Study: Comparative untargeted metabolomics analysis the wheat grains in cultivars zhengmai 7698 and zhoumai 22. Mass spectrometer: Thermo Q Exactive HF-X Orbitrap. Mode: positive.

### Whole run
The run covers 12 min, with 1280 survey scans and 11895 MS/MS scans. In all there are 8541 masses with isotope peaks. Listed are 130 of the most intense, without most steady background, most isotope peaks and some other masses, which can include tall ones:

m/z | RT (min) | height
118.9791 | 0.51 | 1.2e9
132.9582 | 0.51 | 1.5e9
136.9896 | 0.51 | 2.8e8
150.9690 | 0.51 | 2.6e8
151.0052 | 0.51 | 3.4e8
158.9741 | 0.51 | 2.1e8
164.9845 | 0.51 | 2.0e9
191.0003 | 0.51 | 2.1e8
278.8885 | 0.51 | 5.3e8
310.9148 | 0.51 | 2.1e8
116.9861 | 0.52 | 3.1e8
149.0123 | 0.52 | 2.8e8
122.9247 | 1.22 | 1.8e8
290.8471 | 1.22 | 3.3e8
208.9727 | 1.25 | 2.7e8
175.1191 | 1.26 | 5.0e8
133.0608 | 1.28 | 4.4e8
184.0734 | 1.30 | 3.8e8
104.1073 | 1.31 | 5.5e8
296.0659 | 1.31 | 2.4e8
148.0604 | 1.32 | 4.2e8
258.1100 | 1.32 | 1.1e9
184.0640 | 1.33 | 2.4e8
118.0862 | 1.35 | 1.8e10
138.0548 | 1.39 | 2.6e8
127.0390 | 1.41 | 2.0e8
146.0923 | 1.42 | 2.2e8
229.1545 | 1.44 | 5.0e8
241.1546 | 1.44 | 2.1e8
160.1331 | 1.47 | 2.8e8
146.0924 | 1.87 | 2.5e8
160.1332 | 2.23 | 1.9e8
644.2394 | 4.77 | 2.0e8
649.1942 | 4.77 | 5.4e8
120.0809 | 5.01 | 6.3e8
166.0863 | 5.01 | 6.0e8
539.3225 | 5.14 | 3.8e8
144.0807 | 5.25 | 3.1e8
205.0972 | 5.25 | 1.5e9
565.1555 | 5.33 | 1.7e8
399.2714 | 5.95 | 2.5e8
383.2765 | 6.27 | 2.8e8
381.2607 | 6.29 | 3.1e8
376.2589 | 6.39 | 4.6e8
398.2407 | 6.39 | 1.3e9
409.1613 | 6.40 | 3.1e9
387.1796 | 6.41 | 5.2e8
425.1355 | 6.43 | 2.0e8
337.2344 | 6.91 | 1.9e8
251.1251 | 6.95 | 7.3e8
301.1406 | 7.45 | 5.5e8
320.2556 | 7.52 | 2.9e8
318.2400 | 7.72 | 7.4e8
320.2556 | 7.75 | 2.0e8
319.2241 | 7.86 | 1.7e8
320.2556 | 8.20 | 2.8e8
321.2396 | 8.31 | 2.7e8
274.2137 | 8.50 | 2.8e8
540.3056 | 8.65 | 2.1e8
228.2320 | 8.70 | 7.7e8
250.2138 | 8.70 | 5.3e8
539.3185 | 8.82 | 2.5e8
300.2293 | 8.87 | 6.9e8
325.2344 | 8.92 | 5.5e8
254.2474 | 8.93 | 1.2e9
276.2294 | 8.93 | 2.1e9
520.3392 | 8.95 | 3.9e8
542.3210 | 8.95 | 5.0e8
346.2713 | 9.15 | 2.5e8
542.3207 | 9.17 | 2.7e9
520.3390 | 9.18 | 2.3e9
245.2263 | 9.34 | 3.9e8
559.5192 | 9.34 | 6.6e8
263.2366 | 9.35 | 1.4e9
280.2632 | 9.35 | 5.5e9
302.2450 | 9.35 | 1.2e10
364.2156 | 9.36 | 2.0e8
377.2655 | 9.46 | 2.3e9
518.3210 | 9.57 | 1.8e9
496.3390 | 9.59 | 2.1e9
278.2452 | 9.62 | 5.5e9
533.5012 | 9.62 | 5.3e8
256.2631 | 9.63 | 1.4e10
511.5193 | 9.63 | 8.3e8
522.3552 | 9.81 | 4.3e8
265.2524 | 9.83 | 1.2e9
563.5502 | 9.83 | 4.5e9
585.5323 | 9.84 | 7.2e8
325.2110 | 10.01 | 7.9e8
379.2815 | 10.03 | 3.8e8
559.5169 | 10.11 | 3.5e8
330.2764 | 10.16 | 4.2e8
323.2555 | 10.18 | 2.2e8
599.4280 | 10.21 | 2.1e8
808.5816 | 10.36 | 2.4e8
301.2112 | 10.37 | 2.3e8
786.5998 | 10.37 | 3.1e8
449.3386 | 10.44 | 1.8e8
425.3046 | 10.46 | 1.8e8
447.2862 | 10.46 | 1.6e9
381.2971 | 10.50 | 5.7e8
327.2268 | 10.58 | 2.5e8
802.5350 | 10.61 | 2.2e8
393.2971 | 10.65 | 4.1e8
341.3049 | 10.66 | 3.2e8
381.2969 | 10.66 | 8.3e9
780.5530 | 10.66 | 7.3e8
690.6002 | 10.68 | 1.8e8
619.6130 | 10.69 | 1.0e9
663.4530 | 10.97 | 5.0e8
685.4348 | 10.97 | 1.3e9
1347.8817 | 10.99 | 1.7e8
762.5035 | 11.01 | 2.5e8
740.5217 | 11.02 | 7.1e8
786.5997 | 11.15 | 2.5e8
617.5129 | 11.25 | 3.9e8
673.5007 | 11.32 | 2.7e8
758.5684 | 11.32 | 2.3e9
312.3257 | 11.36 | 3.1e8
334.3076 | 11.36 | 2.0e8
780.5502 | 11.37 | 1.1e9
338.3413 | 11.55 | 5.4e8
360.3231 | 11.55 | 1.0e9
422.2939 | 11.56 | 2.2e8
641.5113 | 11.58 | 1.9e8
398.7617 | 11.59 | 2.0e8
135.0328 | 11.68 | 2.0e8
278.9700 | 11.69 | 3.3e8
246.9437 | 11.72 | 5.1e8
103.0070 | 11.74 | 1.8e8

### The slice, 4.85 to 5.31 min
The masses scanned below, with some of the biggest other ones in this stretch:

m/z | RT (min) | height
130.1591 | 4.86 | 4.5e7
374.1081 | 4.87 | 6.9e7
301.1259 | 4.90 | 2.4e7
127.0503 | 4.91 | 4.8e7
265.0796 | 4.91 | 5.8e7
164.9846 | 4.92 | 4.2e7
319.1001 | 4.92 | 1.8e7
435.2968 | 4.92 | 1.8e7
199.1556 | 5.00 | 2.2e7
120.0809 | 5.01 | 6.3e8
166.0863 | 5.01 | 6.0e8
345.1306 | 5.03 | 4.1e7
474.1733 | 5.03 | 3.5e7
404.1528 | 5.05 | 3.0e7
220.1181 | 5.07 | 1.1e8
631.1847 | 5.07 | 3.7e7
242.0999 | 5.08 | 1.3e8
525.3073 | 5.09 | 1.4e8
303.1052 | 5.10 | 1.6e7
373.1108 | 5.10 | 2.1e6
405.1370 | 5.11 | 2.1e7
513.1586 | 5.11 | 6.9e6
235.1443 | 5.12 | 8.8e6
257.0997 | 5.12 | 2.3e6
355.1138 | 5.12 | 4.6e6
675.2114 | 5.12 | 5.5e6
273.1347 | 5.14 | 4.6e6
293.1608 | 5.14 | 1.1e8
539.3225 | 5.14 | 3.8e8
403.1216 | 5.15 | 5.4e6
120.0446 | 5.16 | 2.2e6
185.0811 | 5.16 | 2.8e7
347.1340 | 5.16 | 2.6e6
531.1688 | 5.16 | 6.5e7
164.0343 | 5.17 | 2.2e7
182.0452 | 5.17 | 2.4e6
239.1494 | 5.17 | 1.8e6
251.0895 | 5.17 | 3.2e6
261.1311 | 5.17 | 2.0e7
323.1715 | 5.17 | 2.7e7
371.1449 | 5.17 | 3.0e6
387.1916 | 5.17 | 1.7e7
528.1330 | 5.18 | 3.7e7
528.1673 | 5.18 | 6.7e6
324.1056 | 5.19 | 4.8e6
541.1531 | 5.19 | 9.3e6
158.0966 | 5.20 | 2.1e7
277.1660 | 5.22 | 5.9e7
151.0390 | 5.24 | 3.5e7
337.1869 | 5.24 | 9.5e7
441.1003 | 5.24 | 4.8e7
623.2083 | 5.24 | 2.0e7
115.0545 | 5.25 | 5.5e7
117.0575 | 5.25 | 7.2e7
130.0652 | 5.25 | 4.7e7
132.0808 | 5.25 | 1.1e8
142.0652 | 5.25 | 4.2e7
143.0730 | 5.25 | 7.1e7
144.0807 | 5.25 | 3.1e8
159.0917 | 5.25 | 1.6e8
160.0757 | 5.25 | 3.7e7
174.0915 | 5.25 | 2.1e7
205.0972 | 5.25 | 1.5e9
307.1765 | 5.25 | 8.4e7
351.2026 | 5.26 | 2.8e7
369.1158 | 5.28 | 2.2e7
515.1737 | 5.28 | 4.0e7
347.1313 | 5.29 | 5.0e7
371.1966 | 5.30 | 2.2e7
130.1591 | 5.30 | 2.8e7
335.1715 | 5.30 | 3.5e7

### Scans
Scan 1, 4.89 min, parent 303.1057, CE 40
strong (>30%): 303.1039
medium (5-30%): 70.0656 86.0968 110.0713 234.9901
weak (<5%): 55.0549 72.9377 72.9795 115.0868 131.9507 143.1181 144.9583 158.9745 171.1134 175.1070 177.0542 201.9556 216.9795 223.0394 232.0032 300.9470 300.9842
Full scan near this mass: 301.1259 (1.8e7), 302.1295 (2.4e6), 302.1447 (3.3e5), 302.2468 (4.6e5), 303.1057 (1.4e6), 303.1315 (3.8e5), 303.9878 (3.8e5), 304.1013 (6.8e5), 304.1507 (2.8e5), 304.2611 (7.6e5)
By mass alone: 171.1134 C8H15N2O2+, 115.0868 C5H11N2O+, 110.0713 C5H8N3+, 86.0968 C5H12N+, 70.0656 C4H8N+, 55.0549 C4H7+.

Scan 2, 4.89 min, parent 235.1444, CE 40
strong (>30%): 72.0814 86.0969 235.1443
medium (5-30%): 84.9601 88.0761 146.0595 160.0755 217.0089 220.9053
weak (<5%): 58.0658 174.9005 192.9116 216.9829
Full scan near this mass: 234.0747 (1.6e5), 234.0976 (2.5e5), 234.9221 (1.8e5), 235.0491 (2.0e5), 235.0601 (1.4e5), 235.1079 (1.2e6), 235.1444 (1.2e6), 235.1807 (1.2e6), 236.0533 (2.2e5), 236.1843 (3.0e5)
Tentatively CC(O)CNCCc1c[nH]c2ccc(O)cc12 or a related isomer (C13H18N2O2, [M+H]+). (p = 0.58) The spectrum may be mixed.
Fragment ions: 72.0814: C4H10N+; 86.0969: C5H12N+; 88.0761: C4H10NO+; 146.0595: C9H8NO+ (loss of C4H11NO); 160.0755: C10H10NO+ (loss of C3H9NO); 235.1443: C13H19N2O2+ precursor
Chance of each structure for C13H18N2O2 [M+H]+: CC(O)CNCCc1c[nH]c2ccc(O)cc12 (0.13); CC(CO)NCCc1c[nH]c2ccc(O)cc12 (0.13); other (0.74)

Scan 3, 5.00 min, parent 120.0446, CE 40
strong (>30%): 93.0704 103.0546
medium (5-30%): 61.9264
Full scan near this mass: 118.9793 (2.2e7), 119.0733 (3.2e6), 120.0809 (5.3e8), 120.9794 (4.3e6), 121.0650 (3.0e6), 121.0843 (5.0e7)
Tentative composition C7H6NO+. The spectrum may be mixed.

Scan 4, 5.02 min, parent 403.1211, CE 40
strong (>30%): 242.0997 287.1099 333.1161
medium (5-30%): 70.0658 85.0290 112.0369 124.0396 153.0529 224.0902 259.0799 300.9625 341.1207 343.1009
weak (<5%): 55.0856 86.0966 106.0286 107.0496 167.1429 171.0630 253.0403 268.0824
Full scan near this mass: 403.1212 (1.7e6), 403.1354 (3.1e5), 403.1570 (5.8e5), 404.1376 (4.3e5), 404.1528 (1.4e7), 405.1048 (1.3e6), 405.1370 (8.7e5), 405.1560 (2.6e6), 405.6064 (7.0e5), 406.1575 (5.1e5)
Mass differences fit C2H4O2 to 343.1009. By mass alone: 124.0396 C6H6NO2+, 85.0290 C4H5O2+, 70.0658 C4H8N+.

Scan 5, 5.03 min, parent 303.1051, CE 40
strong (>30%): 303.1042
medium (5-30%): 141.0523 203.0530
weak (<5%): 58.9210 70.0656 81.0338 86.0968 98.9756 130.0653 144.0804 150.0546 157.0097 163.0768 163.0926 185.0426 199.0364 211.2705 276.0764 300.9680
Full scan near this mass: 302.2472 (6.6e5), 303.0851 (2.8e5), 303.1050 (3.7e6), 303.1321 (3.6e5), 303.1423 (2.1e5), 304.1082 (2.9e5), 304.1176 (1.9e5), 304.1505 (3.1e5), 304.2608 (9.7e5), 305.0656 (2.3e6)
Mass differences fit C6H10O5 to 141.0523. By mass alone: 86.0968 C5H12N+, 81.0338 C5H5O+, 70.0656 C4H8N+.

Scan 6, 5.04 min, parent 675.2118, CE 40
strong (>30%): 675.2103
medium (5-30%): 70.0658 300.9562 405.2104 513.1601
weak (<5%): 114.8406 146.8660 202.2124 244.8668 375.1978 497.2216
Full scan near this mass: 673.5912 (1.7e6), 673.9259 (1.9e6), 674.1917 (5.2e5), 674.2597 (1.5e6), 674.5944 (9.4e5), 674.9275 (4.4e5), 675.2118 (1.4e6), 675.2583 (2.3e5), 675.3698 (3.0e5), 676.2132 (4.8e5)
Mass differences fit C6H10O5 to 513.1601. By mass alone: 70.0658 C4H8N+. Tentative formulas, best first: C23H40N4O17P+ 0.40. The spectrum may be mixed.

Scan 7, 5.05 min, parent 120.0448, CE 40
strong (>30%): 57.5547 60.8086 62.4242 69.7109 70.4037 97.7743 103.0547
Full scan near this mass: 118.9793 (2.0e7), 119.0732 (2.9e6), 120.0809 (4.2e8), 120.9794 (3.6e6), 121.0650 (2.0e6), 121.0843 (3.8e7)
Tentative composition C7H6NO+. Possibly formed in the source. Much of the strong signal is not assigned to this ion. The spectrum may be mixed.

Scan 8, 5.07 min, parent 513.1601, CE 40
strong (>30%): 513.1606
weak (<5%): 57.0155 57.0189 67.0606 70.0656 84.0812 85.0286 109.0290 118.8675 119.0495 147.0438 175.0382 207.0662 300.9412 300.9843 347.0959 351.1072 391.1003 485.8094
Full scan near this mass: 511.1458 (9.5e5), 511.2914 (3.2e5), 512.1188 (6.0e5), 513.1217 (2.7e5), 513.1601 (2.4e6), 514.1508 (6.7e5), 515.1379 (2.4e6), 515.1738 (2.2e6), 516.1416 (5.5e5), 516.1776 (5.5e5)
Mass differences fit C6H10O5 to 351.1072. By mass alone: 109.0290 C6H5O2+, 85.0286 C4H5O2+, 84.0812 C5H10N+, 70.0656 C4H8N+.

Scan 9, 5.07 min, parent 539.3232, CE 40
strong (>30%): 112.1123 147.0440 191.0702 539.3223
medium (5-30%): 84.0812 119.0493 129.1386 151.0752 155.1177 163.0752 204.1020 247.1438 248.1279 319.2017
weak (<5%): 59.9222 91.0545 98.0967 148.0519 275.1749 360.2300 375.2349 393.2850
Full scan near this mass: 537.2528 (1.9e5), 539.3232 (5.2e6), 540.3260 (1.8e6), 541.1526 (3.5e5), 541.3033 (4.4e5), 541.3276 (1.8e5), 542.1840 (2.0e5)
C30H43N4O5+; most likely C30H42N4O5 as [M+H]+. No structure assigned. (p = 0.95).
Fragment ions: 84.0812: C5H10N+; 91.0545: C7H7+; 98.0967: C6H12N+; 112.1123: C7H14N+; 119.0493: C8H7O+; 129.1386: C7H17N2+; 147.0440: C9H7O2+; 151.0752: C9H11O2+; 155.1177: C8H15N2O+; 163.0752: C10H11O2+; 191.0702: C11H11O3+; 204.1020: C12H14NO2+; 247.1438: C14H19N2O2+; 248.1279: C14H18NO3+; 319.2017: C18H27N2O3+; 360.2300: C20H30N3O3+; 539.3223: C30H43N4O5+ precursor
Chance of each structure for C30H42N4O5 [M+H]+: COc1ccc(C=CC(=O)N2CCCCNCCCNC(c3ccc(O)cc3)CC(=O)NCCC2)cc1OC (in silico) (0.13); other (0.87)

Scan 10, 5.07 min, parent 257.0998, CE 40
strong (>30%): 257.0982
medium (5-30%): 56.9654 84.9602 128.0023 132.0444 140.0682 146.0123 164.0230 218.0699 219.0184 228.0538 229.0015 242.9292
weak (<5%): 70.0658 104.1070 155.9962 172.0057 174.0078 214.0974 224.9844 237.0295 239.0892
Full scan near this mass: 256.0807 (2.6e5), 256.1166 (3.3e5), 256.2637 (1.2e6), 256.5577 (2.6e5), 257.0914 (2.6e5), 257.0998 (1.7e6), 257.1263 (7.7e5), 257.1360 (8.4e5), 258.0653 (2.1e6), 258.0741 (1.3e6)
By mass alone: 104.1070 C5H14NO+, 70.0658 C4H8N+. The spectrum may be mixed.

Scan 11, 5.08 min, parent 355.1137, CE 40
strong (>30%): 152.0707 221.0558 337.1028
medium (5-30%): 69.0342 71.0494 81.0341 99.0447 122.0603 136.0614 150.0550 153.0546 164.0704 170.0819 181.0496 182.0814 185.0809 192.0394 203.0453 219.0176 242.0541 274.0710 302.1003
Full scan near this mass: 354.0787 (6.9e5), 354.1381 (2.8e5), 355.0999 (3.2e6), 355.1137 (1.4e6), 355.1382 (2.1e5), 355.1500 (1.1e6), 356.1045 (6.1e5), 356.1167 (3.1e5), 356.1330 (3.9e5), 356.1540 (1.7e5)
Tentative composition C15H19N2O8+. (p = 0.50) The spectrum may be mixed.
Fragment ions: 69.0342: C4H5O+; 71.0494: C4H7O+; 81.0341: C5H5O+; 99.0447: C5H7O2+; 122.0603: C7H8NO+; 136.0614: C4H10NO4+; 150.0550: C8H8NO2+; 152.0707: C8H10NO2+; 153.0546: C8H9O3+; 164.0704: C9H10NO2+; 170.0819: C8H12NO3+; 181.0496: C9H9O4+; 182.0814: C9H12NO3+; 185.0809: C9H13O4+; 203.0453: C10H7N2O3+; 221.0558: C10H9N2O4+; 274.0710: C14H12NO5+; 337.1028: C15H17N2O7+ (loss of H2O)

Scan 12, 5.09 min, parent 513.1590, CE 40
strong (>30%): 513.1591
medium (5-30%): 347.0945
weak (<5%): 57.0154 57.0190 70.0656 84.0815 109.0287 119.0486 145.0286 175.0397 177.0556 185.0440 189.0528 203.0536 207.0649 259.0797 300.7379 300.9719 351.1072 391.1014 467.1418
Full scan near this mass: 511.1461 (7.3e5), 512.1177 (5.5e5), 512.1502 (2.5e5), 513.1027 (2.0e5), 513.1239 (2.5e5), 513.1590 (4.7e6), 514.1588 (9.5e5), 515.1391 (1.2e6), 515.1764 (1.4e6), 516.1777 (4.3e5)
Mass differences fit C6H10O5 to 351.1072, C12H20O10 to 189.0528. By mass alone: 109.0287 C6H5O2+, 84.0815 C5H10N+, 70.0656 C4H8N+.

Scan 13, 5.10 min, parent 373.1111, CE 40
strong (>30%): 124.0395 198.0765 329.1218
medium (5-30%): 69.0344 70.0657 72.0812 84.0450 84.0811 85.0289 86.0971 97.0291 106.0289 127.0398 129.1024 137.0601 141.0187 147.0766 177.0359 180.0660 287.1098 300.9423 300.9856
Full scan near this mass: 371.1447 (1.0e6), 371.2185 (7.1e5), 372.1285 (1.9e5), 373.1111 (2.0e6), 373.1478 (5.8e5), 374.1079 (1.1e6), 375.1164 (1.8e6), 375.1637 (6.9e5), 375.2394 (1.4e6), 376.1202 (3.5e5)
Mass differences fit CO2 to 329.1218. By mass alone: 147.0766 C5H11N2O3+, 127.0398 C6H7O3+, 124.0395 C6H6NO2+, 97.0291 C5H5O2+, 86.0971 C5H12N+, 85.0289 C4H5O2+, 84.0811 C5H10N+, 84.0450 C4H6NO+, 72.0812 C4H10N+, 70.0657 C4H8N+, 69.0344 C4H5O+.

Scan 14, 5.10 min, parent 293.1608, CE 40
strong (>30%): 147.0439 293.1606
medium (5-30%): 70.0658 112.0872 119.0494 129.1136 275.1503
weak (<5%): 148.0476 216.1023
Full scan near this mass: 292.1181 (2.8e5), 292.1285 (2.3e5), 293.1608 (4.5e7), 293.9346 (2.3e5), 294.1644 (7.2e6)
Tentatively N=C(N)NCC(O)CCNC(=O)C=Cc1ccc(O)cc1 or a related isomer (C14H20N4O3, [M+H]+). (p = 0.51).
Fragment ions: 70.0658: C4H8N+; 112.0872: C5H10N3+; 119.0494: C8H7O+; 129.1136: C5H13N4+; 147.0439: C9H7O2+; 275.1503: C14H19N4O2+ (loss of H2O); 293.1606: C14H21N4O3+ precursor
Chance of each structure for C14H20N4O3 [M+H]+: N=C(N)NCC(O)CCNC(=O)C=Cc1ccc(O)cc1 (0.34); NC(N)=NCCC(O)CNC(=O)C=Cc1ccc(O)cc1 (0.16); other (0.50)

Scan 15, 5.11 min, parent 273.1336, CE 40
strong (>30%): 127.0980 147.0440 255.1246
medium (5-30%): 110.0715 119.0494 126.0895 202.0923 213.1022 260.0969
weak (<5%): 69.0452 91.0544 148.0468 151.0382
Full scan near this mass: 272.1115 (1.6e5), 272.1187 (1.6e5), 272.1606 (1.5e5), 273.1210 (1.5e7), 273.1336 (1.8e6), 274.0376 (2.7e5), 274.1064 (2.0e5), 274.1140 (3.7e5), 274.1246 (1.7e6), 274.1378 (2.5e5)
C14H17N4O2+; most likely C14H16N4O2 as [M+H]+. No structure assigned. (p = 0.97). Class: Cinnamic acids and derivatives.
Fragment ions: 110.0715: C5H8N3+; 119.0494: C8H7O+; 127.0980: C5H11N4+; 147.0440: C9H7O2+; 213.1022: C13H13N2O+ (loss of CH4N2O); 255.1246: C14H15N4O+ (loss of H2O)

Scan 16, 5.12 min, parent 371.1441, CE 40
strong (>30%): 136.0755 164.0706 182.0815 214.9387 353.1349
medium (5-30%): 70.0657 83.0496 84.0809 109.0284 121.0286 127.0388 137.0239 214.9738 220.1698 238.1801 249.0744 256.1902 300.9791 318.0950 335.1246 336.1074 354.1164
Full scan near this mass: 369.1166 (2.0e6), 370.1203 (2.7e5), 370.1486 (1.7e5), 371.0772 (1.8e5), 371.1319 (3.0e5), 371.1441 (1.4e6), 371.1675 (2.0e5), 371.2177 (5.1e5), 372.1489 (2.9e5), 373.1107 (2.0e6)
Tentative composition C16H23N2O8+. (p = 0.78).
Fragment ions: 70.0657: C4H8N+; 83.0496: C5H7O+; 84.0809: C5H10N+; 109.0284: C6H5O2+; 121.0286: C7H5O2+; 127.0388: C6H7O3+; 136.0755: C8H10NO+; 137.0239: C7H5O3+; 164.0706: C9H10NO2+; 182.0815: C9H12NO3+; 220.1698: C14H22NO+; 335.1246: C16H19N2O6+ (loss of 2 H2O); 336.1074: C16H18NO7+ (loss of H2O + NH3); 353.1349: C16H21N2O7+ (loss of H2O)

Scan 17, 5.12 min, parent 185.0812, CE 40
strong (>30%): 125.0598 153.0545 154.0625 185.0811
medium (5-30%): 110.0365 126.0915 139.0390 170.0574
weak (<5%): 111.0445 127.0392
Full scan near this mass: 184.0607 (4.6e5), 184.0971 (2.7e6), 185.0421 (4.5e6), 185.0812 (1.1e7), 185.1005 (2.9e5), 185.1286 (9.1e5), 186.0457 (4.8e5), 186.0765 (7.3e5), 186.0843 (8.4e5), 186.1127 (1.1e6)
3,4,5-Trimethoxyphenol, C9H12O4, [M+H]+, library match (level 2). SMILES COc1cc(O)cc(OC)c1OC. Compound class: Benzenoids / Phenols.
Fragment ions: 110.0365: C6H6O2+•; 111.0445: C6H7O2+ (loss of C3H6O2); 125.0598: C7H9O2+ (loss of C2H4O2); 127.0392: C6H7O3+ (loss of C3H6O); 139.0390: C7H7O3+ (loss of C2H6O); 153.0545: C8H9O3+ (loss of CH4O); 154.0625: C8H10O3+•; 185.0811: C9H13O4+ precursor

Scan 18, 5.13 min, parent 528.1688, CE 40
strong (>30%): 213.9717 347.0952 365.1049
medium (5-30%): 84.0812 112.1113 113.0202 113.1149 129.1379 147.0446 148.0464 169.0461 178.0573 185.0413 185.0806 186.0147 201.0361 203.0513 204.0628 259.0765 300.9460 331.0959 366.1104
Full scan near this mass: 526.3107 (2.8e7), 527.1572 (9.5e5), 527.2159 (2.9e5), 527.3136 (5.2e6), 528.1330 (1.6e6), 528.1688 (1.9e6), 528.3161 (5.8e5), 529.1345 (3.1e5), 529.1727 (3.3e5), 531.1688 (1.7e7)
C21H31NNaO13+; most likely C21H31NO13 as [M+Na]+. No structure assigned. (p = 0.93).
Fragment ions: 84.0812: C5H10N+; 113.0202: C3H6NaO3+; 147.0446: C9H7O2+; 185.0806: C9H13O4+; 204.0628: C9H11NNaO3+; 213.9717: C5H3NaO8+•; 259.0765: C18H11O2+; 347.0952: C12H20NaO10+; 365.1049: C12H22NaO11+

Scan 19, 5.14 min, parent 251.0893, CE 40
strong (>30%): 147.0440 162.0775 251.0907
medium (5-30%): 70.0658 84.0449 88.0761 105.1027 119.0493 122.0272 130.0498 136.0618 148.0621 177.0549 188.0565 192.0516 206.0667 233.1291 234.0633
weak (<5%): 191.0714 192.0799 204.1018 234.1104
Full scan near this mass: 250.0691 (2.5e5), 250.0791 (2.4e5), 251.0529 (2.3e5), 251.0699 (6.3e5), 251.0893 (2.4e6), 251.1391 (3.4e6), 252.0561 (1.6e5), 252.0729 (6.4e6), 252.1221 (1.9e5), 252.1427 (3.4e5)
By mass alone: 148.0621 C6H6N5+, 130.0498 C5H8NO3+, 105.1027 C4H13N2O+, 88.0761 C4H10NO+, 84.0449 C4H6NO+, 70.0658 C4H8N+. The spectrum may be mixed.

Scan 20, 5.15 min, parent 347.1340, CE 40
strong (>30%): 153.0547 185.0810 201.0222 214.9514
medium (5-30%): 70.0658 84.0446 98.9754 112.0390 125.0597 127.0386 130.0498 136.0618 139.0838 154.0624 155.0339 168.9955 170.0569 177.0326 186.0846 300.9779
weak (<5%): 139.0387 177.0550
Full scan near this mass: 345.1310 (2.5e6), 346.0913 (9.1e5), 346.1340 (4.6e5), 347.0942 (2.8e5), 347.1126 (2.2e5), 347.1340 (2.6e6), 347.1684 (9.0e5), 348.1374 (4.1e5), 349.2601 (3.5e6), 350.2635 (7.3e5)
Ion formula C15H23O9+; adduct and structure open. (p = 0.98).
Fragment ions: 125.0597: C7H9O2+; 127.0386: C6H7O3+; 139.0387: C7H7O3+; 153.0547: C8H9O3+; 154.0624: C8H10O3+•; 155.0339: C7H7O4+; 170.0569: C8H10O4+•; 177.0550: C10H9O3+; 185.0810: C9H13O4+

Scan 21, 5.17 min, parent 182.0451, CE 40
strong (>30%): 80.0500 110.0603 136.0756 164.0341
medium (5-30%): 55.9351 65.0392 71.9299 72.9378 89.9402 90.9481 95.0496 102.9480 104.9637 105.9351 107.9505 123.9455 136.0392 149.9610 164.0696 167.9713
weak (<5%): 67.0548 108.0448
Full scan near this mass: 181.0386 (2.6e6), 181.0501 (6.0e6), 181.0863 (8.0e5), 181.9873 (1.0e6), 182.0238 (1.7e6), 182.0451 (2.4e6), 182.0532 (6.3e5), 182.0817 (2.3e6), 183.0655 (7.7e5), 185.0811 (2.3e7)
C8H8NO4+; most likely C8H7NO4 as [M+H]+. No structure assigned. (p = 0.84) The spectrum may be mixed.
Fragment ions: 65.0392: C5H5+; 67.0548: C5H7+; 80.0500: C5H6N+; 95.0496: C6H7O+ (loss of C2HNO3); 108.0448: C6H6NO+ (loss of C2H2O3); 110.0603: C6H8NO+ (loss of C2O3); 136.0392: C7H6NO2+ (loss of CH2O2); 164.0341: C8H6NO3+ (loss of H2O)

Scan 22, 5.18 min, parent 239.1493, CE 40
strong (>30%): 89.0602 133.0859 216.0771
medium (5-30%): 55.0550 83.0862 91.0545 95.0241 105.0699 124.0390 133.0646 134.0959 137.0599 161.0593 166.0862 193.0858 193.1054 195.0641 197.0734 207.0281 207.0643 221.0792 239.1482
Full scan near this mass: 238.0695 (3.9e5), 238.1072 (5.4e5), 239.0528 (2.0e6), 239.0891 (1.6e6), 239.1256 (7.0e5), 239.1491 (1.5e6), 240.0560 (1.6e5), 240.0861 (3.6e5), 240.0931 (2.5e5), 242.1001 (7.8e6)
Tentatively pentaethylene glycol, OCCOCCOCCOCCOCCO or a related isomer (C10H22O6, [M+H]+). (p = 0.58) The spectrum may be mixed.
Fragment ions: 55.0550: C4H7+; 83.0862: C6H11+; 89.0602: C4H9O2+; 91.0545: C7H7+; 105.0699: C8H9+; 133.0859: C6H13O3+; 137.0599: C8H9O2+; 239.1482: C10H23O6+ precursor
Chance of each structure for C10H22O6 [M+H]+: pentaethylene glycol, OCCOCCOCCOCCOCCO (0.43); 4-[2-[2-(2-hydroxyethoxy)ethoxy]ethoxy]butane-1,3-diol, OCCOCCOCCOCC(O)CCO (0.04); other (0.53)

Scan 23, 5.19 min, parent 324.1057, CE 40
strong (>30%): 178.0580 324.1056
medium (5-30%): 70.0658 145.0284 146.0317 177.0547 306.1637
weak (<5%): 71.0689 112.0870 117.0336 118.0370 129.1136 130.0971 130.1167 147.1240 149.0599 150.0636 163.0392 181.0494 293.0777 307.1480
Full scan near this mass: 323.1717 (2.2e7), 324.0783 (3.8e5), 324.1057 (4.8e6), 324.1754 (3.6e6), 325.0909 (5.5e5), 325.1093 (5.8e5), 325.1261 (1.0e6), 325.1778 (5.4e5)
By mass alone: 147.1240 C5H15N4O+, 129.1136 C5H13N4+, 112.0870 C5H10N3+, 70.0658 C4H8N+.

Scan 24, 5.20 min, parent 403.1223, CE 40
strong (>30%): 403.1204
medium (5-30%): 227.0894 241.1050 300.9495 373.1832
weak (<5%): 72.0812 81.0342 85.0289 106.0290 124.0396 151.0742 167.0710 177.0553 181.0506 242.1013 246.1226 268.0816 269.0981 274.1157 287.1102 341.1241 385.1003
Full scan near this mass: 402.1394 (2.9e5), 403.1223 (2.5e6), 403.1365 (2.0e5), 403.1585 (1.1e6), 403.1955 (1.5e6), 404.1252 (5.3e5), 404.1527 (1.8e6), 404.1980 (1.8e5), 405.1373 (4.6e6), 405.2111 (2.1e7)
Mass differences fit C6H8O6 to 227.0894. By mass alone: 124.0396 C6H6NO2+, 85.0289 C4H5O2+, 81.0342 C5H5O+, 72.0812 C4H10N+. The spectrum may be mixed.

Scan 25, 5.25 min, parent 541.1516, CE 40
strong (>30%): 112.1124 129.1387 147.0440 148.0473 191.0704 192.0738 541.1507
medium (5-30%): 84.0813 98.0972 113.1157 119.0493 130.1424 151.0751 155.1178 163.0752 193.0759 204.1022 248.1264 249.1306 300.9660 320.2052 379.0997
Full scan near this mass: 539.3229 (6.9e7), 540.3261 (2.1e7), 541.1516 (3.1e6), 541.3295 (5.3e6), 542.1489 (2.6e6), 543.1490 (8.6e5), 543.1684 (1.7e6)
By mass alone: 129.1387 C7H17N2+, 112.1124 C7H14N+, 98.0972 C6H12N+, 84.0813 C5H10N+. Tentative formulas, best first: C20H33N2O11S2+ 0.20. The spectrum may be mixed.

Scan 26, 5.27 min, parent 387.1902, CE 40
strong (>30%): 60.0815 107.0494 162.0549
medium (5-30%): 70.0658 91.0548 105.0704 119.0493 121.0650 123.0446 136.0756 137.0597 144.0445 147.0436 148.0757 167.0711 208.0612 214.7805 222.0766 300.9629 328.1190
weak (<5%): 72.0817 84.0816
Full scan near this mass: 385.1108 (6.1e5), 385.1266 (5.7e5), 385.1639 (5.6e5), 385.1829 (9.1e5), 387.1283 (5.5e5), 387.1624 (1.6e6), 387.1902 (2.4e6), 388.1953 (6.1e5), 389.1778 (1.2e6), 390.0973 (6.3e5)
C21H27N2O5+; most likely C21H27N2O5 as [M]+. No structure assigned. (p = 0.88). Class: Carboxylic acids and derivatives.
Fragment ions: 60.0815: C3H10N+; 70.0658: C4H8N+; 72.0817: C4H10N+; 84.0816: C5H10N+; 91.0548: C7H7+; 105.0704: C8H9+; 107.0494: C7H7O+; 119.0493: C8H7O+; 121.0650: C8H9O+; 123.0446: C7H7O2+; 136.0756: C8H10NO+; 137.0597: C8H9O2+; 144.0445: C9H6NO+; 147.0436: C9H7O2+; 148.0757: C9H10NO+; 162.0549: C9H8NO2+; 167.0711: C9H11O3+; 208.0612: C10H10NO4+; 222.0766: C11H12NO4+; 328.1190: C18H18NO5+ (loss of C3H9N)
Chance of each structure for C21H27N2O5 [M]+: C[N+](C)(C)C(Cc1ccc(O)cc1)C(=O)NC(Cc1ccc(O)cc1)C(=O)O (in silico) (0.22); other (0.78)

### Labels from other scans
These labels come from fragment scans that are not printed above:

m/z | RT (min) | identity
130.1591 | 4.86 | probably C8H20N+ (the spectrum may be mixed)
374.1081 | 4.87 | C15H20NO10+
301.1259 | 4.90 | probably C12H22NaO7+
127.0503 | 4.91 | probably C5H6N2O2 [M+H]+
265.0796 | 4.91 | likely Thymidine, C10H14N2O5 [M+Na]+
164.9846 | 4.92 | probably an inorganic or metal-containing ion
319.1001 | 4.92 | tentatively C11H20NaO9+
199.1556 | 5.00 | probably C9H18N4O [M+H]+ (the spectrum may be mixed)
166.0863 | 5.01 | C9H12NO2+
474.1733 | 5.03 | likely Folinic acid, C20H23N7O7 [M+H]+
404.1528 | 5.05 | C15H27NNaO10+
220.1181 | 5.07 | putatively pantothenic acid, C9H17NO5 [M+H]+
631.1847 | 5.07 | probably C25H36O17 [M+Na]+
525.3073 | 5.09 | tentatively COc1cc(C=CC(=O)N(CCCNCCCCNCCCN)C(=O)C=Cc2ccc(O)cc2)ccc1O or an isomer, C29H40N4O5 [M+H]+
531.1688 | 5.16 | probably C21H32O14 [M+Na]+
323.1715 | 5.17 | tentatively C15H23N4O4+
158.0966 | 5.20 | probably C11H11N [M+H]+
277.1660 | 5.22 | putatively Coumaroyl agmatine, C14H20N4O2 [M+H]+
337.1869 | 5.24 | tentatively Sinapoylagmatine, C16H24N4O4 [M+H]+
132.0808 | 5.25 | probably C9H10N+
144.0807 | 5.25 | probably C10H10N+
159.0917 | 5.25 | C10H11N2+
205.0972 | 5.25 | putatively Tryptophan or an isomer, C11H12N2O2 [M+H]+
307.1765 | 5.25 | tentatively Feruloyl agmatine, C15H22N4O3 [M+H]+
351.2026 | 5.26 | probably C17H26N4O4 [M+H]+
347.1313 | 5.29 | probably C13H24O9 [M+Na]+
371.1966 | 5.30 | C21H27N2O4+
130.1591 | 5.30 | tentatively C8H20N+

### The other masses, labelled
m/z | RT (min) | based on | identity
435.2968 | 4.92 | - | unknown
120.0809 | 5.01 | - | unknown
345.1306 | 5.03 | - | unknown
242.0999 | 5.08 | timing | probably [M+Na]+ of the molecule that gives 220.1181 (putatively pantothenic acid)
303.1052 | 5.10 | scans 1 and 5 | unknown
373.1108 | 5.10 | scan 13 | unknown
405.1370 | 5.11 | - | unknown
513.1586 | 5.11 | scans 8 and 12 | unknown
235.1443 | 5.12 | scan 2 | tentatively CC(O)CNCCc1c[nH]c2ccc(O)cc12 or an isomer, C13H18N2O2 [M+H]+ (the spectrum may be mixed)
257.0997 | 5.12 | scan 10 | unknown
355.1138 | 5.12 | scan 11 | tentatively C15H19N2O8+ (the spectrum may be mixed)
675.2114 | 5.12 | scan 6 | unknown
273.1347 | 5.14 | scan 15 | probably C14H16N4O2 [M+H]+
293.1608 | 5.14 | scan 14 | tentatively N=C(N)NCC(O)CCNC(=O)C=Cc1ccc(O)cc1 or an isomer, C14H20N4O3 [M+H]+
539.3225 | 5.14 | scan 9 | probably C30H42N4O5 [M+H]+
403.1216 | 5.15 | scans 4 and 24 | unknown
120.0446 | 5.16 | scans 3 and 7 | tentatively C7H6NO+ (the spectrum may be mixed)
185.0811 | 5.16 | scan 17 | putatively 3,4,5-Trimethoxyphenol, C9H12O4 [M+H]+
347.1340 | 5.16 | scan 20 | C15H23O9+
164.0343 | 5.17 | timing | probably [M+H-H2O]+ of the molecule that gives 182.0452 (C8H7NO4)
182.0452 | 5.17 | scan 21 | probably C8H7NO4 [M+H]+ (the spectrum may be mixed)
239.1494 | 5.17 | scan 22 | tentatively pentaethylene glycol or an isomer, C10H22O6 [M+H]+ (the spectrum may be mixed), usually a lab contaminant
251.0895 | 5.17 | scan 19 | unknown
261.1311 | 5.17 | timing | probably [M+Na]+ of the molecule that gives 239.1494 (tentatively pentaethylene glycol or an isomer), usually a lab contaminant
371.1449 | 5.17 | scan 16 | tentatively C16H23N2O8+
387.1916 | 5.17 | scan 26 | probably C21H27N2O5 [M]+
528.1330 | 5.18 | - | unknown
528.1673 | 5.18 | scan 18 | probably C21H31NO13 [M+Na]+
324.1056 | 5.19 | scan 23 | unknown
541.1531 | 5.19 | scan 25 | unknown
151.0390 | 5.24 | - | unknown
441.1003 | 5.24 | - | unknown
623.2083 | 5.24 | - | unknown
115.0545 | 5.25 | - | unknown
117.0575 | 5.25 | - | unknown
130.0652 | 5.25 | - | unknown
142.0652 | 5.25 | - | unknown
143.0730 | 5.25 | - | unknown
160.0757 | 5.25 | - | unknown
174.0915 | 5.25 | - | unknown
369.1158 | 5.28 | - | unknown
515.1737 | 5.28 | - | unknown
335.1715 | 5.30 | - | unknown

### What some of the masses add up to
- At 5.07 min, 2 masses probably come from one molecule, putatively pantothenic acid (C9H17NO5): 220.1181 [M+H]+ and 242.0999 [M+Na]+.
- At 5.17 min, 2 masses probably come from one molecule, tentatively pentaethylene glycol or an isomer (C10H22O6), usually a lab contaminant: 239.1494 [M+H]+ and 261.1311 [M+Na]+.
- At 5.17 min, 2 masses probably come from one molecule, C8H7NO4: 182.0452 [M+H]+ and 164.0343 [M+H-H2O]+.